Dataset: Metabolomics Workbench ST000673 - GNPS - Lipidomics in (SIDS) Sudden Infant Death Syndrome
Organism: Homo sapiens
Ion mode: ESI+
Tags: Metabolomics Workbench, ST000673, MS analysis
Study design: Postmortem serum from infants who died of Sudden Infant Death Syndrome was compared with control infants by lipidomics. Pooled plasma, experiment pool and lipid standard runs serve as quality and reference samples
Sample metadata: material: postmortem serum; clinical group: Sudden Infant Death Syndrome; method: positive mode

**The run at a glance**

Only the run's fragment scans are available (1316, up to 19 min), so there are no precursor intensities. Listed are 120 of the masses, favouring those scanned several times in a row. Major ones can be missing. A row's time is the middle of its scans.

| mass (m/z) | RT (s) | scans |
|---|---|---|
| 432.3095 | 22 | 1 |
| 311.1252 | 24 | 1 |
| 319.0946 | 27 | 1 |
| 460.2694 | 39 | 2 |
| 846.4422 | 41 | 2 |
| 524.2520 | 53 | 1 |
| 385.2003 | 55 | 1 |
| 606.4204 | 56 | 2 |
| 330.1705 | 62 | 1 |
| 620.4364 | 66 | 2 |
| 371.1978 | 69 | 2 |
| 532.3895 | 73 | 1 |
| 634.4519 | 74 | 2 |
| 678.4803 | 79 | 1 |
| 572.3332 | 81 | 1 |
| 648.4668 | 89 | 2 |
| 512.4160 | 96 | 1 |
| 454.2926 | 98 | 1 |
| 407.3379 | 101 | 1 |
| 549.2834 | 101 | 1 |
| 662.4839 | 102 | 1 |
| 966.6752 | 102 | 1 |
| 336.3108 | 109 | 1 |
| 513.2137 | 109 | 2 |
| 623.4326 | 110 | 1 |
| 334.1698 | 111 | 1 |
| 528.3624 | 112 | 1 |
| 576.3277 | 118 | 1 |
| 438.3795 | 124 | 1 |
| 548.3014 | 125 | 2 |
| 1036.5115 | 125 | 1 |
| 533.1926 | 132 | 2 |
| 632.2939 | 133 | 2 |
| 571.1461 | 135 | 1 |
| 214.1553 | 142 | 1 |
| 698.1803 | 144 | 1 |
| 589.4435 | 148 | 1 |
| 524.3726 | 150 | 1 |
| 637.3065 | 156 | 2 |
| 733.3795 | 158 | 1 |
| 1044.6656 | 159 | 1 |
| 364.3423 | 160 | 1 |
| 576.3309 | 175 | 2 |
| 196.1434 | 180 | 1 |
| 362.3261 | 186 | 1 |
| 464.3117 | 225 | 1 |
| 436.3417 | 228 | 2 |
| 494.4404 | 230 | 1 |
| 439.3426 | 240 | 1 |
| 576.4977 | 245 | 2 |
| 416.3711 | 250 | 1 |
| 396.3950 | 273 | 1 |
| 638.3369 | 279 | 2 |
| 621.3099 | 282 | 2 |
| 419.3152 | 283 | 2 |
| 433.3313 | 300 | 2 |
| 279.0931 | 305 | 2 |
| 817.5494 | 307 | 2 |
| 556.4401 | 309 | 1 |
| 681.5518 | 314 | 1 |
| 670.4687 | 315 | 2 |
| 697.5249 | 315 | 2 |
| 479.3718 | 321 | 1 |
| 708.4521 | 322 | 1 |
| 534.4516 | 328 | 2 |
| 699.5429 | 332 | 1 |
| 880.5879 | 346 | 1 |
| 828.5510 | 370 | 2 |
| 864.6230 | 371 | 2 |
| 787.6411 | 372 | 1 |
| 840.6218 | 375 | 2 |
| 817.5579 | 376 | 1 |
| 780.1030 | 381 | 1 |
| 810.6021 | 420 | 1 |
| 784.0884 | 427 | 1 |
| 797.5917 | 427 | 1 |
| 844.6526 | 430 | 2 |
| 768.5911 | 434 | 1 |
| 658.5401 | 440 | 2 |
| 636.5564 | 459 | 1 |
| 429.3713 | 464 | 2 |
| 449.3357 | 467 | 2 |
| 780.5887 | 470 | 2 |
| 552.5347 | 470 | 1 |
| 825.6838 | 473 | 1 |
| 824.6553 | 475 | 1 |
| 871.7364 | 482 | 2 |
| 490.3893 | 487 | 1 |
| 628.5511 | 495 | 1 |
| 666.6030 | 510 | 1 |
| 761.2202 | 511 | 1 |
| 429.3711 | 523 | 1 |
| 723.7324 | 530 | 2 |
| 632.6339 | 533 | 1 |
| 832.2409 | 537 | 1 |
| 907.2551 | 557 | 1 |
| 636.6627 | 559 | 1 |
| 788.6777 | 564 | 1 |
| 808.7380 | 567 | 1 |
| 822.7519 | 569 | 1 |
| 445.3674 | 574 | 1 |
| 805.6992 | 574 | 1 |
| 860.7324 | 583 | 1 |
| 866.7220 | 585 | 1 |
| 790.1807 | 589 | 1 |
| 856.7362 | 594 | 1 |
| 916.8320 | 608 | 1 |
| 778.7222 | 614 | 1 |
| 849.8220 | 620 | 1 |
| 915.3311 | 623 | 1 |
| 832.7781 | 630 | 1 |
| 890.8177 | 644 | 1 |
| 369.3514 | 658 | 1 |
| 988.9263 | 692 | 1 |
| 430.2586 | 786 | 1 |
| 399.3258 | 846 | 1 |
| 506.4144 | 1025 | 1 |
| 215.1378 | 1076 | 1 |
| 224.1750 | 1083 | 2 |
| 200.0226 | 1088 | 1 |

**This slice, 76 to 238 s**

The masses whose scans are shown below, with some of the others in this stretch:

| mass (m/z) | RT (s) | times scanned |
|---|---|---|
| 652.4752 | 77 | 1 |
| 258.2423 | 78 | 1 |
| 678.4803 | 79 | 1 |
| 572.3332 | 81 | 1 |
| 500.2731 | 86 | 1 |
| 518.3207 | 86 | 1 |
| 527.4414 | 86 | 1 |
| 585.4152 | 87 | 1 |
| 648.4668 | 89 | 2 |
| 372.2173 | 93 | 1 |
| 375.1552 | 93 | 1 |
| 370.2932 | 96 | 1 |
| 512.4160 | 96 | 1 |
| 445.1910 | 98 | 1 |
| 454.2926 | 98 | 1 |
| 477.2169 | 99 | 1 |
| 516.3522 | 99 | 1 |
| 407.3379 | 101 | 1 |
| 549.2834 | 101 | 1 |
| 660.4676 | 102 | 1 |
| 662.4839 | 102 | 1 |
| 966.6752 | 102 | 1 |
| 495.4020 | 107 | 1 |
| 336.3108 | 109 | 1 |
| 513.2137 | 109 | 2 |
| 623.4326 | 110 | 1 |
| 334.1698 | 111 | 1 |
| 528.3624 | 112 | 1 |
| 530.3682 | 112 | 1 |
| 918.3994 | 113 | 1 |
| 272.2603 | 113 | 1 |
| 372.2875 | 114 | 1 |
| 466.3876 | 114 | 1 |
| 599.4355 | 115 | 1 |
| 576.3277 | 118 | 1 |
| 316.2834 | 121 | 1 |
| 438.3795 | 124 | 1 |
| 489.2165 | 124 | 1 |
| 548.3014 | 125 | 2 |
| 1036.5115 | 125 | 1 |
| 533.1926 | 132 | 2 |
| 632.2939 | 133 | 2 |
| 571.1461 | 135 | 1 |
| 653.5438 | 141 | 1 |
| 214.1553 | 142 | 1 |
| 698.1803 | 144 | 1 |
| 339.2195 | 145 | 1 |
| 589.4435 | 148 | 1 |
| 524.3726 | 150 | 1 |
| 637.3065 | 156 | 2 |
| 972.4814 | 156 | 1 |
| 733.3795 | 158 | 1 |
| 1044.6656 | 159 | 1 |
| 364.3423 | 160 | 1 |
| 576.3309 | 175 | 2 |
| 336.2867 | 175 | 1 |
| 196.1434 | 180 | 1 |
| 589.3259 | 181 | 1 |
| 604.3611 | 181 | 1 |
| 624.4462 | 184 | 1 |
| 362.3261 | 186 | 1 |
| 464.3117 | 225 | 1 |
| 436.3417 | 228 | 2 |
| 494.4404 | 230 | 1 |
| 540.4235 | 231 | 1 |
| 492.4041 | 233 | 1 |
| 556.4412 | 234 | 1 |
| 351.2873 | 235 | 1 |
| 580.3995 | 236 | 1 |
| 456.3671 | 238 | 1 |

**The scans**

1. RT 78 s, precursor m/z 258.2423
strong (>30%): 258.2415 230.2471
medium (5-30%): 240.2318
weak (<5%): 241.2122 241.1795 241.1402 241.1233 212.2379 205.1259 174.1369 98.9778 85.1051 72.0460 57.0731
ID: Tentative composition C15H32NO2+. Estimated probability 0.79.
Peak formulas, by exact mass: 258.2415 = precursor; 240.2318 = C15H30NO+ (H2O lost); 230.2471 = C14H32NO+ (CO lost); 212.2379 = C14H30N+ (CH2O2 lost)

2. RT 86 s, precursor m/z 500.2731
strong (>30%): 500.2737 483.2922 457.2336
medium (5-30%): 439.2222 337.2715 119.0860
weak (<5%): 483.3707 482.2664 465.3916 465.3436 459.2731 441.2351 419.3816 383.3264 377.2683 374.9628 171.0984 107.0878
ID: Tentative composition C23H44NNaO7P+. Estimated probability 0.83. Likely class: Glycerophospholipids.
Peak formulas, by exact mass: 500.2737 = precursor; 482.2664 = C23H42NNaO6P+ (H2O lost); 457.2336 = C21H39NaO7P+ (C2H5N lost); 441.2351 = C21H39NaO6P+ (C2H5NO lost); 439.2222 = C21H37NaO6P+ (C2H7NO lost); 337.2715 = C19H38NaO3+; 171.0984 = C7H16NaO3+; 119.0860 = C9H11+

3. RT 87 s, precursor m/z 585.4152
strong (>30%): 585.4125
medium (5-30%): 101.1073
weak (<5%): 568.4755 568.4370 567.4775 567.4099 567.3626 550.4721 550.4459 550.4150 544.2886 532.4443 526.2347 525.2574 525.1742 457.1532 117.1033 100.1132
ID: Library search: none. No formula scored well. Fragments with one fitting formula: 101.1073 C5H13N2+.

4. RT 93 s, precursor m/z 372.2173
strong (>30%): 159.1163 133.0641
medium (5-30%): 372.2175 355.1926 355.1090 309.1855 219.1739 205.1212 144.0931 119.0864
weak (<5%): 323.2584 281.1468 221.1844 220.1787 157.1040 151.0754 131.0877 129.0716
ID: Likely formula C22H26O4 ([M+NH4]+, ion C22H30NO4+). Estimated probability 0.93.
Peak formulas, by exact mass: 372.2175 = precursor; 355.1926 = C22H27O4+ (NH3 lost); 309.1855 = C21H25O2+ (CH5NO2 lost); 219.1739 = C15H23O+; 205.1212 = C13H17O2+; 159.1163 = C12H15+; 133.0641 = C9H9O+; 119.0864 = C9H11+

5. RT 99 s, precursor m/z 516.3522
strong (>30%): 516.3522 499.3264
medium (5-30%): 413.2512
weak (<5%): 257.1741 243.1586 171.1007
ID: Best formula C27H46O8 as [M+NH4]+; not identified further.
Peak formulas, by exact mass: 516.3522 = precursor; 499.3264 = C27H47O8+ (NH3 lost); 413.2512 = C22H37O7+

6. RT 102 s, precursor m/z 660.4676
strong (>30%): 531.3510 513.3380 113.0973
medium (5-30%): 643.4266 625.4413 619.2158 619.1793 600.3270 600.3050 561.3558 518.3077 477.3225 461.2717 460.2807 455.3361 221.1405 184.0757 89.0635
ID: Tentative composition C35H66NO10+.

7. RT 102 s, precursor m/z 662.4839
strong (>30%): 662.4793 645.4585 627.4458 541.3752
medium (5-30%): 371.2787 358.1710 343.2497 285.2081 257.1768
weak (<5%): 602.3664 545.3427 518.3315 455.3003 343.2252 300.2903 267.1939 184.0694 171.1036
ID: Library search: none. No formula scored well. Losses from the precursor: NH3 to 645.4585, H2O + NH3 to 627.4458.

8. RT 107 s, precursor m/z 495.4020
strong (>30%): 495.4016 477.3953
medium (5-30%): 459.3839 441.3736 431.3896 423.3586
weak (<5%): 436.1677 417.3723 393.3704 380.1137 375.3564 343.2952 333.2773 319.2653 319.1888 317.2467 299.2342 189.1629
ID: Ion formula C30H55O5+; adduct and structure open. Estimated probability 0.96.
Peak formulas, by exact mass: 495.4016 = precursor; 477.3953 = C30H53O4+ (H2O lost); 459.3839 = C30H51O3+ (2 H2O lost); 441.3736 = C30H49O2+ (3 H2O lost); 431.3896 = C29H51O2+ (CH2O2 + H2O lost); 417.3723 = C28H49O2+ (C2H6O3 lost); 393.3704 = C26H49O2+; 333.2773 = C22H37O2+; 189.1629 = C14H21+

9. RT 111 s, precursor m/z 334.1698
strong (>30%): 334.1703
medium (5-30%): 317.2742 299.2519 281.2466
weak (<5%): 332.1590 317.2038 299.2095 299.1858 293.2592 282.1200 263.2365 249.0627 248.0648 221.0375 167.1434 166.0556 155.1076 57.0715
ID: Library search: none. No formula scored well. Fragments with one fitting formula: 167.1434 C11H19O+, 155.1076 C9H15O2+.

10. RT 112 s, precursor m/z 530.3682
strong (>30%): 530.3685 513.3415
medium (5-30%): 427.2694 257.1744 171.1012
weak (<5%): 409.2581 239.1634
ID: Likely formula C28H48O8 ([M+NH4]+, ion C28H52NO8+). Estimated probability 0.84.
Peak formulas, by exact mass: 530.3685 = precursor; 513.3415 = C28H49O8+ (NH3 lost); 427.2694 = C23H39O7+; 257.1744 = C14H25O4+; 171.1012 = C9H15O3+
Chance of each structure for C28H48O8 [M+NH4]+: 0.14 CC1(C)COC(=O)CCCCCCCC(=O)OCC(C)(C)COC(=O)CCCCCCCC(=O)OC1 (in silico); 0.86 none of these

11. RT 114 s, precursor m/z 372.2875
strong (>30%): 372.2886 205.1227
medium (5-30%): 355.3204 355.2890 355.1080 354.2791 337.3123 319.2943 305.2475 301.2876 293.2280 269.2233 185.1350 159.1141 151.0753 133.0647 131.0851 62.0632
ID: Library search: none. No formula scored well. Fragments with one fitting formula: 131.0851 C10H11+.

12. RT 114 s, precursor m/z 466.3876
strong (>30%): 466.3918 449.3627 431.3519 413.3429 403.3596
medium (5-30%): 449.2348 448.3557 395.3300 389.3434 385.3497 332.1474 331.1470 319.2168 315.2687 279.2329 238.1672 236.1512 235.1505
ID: Ion formula C28H52NO4+; adduct and structure open. Estimated probability 1.00.
Peak formulas, by exact mass: 466.3918 = precursor; 449.3627 = C28H49O4+ (NH3 lost); 431.3519 = C28H47O3+ (H2O + NH3 lost); 413.3429 = C28H45O2+ (2 H2O + NH3 lost); 403.3596 = C27H47O2+ (CH5NO2 lost); 395.3300 = C28H43O+; 389.3434 = C26H45O2+ (C2H7NO2 lost); 279.2329 = C18H31O2+

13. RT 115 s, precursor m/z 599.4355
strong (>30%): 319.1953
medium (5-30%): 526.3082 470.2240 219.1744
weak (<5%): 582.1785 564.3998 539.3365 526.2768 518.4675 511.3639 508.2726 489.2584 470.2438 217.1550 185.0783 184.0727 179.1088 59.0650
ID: Tentative composition C30H63O11+. The call may need more than this one scan.

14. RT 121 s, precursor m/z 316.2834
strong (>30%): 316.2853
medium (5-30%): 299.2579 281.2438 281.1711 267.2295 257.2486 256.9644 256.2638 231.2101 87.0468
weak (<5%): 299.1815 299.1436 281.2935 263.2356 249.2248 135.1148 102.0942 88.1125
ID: Tentative composition C18H38NO3+.

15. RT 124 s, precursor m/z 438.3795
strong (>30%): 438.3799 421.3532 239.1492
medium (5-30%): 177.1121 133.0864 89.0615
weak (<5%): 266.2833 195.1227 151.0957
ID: Likely formula C23H48O6 ([M+NH4]+, ion C23H52NO6+). Estimated probability 0.98. Likely class: Organooxygen compounds.
Peak formulas, by exact mass: 438.3799 = precursor; 421.3532 = C23H49O6+ (NH3 lost); 239.1492 = C10H23O6+
Chance of each structure for C23H48O6 [M+NH4]+: 0.20 2-[2-[2-[2-(2-tridecoxyethoxy)ethoxy]ethoxy]ethoxy]ethanol, CCCCCCCCCCCCCOCCOCCOCCOCCOCCO; 0.08 CCCCCCCCCCCC(C)OCCOCCOCCOCCOCCO (in silico); 0.03 CC(C)CC(C)CCCC(C)CCOCCOCCOCCOCCOCCO; 0.69 none of these

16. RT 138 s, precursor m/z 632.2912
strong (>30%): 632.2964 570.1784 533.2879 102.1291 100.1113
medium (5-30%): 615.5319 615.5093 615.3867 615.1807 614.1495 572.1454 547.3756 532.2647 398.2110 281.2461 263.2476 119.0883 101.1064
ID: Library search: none. No formula scored well. Fragments with one fitting formula: 101.1064 C5H13N2+, 100.1113 C6H14N+.

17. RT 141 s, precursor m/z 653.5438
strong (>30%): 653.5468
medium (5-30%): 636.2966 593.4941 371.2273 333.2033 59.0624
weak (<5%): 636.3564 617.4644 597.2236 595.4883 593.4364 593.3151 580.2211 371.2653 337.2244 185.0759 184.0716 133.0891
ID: Tentative composition C38H73N2O6+. Another ion of the same compound would help confirm this.

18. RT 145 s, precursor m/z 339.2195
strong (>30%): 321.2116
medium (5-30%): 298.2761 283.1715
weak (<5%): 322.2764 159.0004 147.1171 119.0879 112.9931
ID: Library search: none. Formula candidates: C17H31N4OS+ 0.19.

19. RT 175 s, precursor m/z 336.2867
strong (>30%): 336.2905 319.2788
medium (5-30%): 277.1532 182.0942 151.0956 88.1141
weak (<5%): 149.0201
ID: Ion formula C19H39NNaO2+; adduct and structure open. Another ion of the same compound would help confirm this.

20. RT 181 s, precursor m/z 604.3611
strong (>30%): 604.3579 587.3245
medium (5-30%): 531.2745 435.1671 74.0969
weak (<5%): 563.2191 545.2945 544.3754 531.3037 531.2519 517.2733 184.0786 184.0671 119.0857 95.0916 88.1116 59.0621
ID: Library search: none. No formula scored well. Fragments with one fitting formula: 119.0857 C9H11+, 88.1116 C5H14N+, 74.0969 C4H12N+.

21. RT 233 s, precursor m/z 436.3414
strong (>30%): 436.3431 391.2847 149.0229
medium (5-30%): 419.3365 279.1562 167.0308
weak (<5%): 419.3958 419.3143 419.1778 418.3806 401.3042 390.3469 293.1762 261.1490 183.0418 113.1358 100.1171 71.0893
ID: Ion formula C26H46NO4+; adduct and structure open. A better scan would help confirm this. Estimated probability 0.94.
Peak formulas, by exact mass: 436.3431 = precursor; 419.3143 = C26H43O4+ (NH3 lost); 401.3042 = C26H41O3+ (H2O + NH3 lost); 391.2847 = C24H39O4+ (C2H7N lost); 293.1762 = C17H25O4+; 149.0229 = C8H5O3+

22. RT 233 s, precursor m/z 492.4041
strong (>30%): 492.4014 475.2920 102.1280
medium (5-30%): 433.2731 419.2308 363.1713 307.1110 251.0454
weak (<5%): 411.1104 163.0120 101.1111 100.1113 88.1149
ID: Tentative composition C30H54NO4+. A better scan would help confirm this. Estimated probability 0.76.

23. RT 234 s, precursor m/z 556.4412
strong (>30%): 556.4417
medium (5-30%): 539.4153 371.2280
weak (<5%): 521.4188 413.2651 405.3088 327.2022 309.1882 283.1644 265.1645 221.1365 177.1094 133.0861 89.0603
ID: [M+NH4]+ of C28H58O9; a weak lead is Octaethylene glycol monododecyl ether, CCCCCCCCCCCCOCCOCCOCCOCCOCCOCCOCCOCCO or something close to it. Estimated probability 0.51. Likely class: Organooxygen compounds.
Peak formulas, by exact mass: 556.4417 = precursor; 539.4153 = C28H59O9+ (NH3 lost); 371.2280 = C16H35O9+; 327.2022 = C14H31O8+; 133.0861 = C6H13O3+; 89.0603 = C4H9O2+
Chance of each structure for C28H58O9 [M+NH4]+: 0.41 Octaethylene glycol monododecyl ether, CCCCCCCCCCCCOCCOCCOCCOCCOCCOCCOCCOCCO; 0.59 none of these

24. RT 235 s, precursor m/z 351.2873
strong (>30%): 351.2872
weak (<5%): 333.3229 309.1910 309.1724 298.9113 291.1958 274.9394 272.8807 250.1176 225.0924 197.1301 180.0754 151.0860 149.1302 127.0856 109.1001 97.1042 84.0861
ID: Tentative composition C20H40NaO3+. Another ion of the same compound would help confirm this.

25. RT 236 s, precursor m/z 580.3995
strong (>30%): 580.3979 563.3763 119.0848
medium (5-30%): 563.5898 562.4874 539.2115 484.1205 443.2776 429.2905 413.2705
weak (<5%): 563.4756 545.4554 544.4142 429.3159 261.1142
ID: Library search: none. Formula candidates: C36H54NO5+ 0.76. If right, neutral C36H50O5, [M+NH4]+. Under C36H54NO5+: fragments: 563.3763 C36H51O5+, 443.2776 C27H39O5+, 413.2705 C26H37O4+, 119.0848 C9H11+.

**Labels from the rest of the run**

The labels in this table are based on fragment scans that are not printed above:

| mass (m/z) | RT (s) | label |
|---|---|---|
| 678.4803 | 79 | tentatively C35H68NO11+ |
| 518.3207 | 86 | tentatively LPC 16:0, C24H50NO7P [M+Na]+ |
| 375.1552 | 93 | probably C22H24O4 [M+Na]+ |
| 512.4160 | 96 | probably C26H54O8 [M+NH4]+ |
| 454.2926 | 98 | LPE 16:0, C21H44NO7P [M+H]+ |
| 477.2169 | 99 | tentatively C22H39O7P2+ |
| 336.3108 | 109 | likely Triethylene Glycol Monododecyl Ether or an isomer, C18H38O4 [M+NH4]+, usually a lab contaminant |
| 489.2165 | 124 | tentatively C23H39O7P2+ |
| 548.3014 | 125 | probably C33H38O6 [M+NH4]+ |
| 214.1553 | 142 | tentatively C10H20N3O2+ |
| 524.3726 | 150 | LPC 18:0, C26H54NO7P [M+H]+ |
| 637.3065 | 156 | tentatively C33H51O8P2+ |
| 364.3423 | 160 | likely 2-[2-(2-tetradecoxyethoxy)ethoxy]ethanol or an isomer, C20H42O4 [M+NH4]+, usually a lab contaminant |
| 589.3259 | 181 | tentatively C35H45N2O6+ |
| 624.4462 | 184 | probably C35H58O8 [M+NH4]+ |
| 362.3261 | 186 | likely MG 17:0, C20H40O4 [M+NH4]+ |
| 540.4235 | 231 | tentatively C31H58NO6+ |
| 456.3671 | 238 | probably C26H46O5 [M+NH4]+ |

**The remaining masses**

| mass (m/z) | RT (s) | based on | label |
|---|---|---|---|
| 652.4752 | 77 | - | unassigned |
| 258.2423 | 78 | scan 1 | tentatively C15H32NO2+ |
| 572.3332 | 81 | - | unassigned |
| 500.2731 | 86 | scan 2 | tentatively C23H44NNaO7P+ |
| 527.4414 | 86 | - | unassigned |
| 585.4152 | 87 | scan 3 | unassigned |
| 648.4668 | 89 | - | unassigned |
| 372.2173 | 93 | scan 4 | probably C22H26O4 [M+NH4]+ |
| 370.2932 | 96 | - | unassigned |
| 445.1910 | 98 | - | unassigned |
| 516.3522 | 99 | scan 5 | probably C27H46O8 [M+NH4]+ |
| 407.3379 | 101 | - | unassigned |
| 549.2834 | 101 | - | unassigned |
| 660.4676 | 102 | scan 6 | tentatively C35H66NO10+ |
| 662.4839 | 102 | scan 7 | unassigned |
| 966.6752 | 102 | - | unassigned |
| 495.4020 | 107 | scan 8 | C30H55O5+ |
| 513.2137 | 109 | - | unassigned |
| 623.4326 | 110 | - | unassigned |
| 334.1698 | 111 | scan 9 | unassigned |
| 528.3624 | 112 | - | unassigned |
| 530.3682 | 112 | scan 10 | probably C28H48O8 [M+NH4]+ |
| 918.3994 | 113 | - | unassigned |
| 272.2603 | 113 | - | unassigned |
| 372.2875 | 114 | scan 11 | unassigned |
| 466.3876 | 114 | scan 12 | C28H52NO4+ |
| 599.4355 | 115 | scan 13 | tentatively C30H63O11+ |
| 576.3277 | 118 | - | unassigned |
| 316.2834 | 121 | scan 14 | tentatively C18H38NO3+ |
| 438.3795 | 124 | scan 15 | probably C23H48O6 [M+NH4]+, in a PEG-type series, so probably a contaminant |
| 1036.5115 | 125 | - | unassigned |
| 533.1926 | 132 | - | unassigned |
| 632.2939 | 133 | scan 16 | unassigned |
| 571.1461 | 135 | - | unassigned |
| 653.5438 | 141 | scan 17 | tentatively C38H73N2O6+ |
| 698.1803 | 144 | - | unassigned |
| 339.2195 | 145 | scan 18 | unassigned |
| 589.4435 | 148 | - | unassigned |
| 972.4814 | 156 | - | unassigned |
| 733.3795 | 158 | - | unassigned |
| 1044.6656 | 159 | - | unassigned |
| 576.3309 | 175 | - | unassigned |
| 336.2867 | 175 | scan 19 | probably C19H39NNaO2+ |
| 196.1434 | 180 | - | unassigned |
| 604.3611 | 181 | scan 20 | unassigned |
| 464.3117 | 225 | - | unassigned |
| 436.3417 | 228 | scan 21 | probably C26H46NO4+ |
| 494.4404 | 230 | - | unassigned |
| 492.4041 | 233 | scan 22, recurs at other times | tentatively C30H54NO4+ (perhaps background, or a peak's tail) |
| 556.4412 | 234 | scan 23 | tentatively Octaethylene glycol monododecyl ether or an isomer, C28H58O9 [M+NH4]+, usually a lab contaminant |
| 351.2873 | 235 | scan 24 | tentatively C20H40NaO3+ |
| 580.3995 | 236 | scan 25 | unassigned |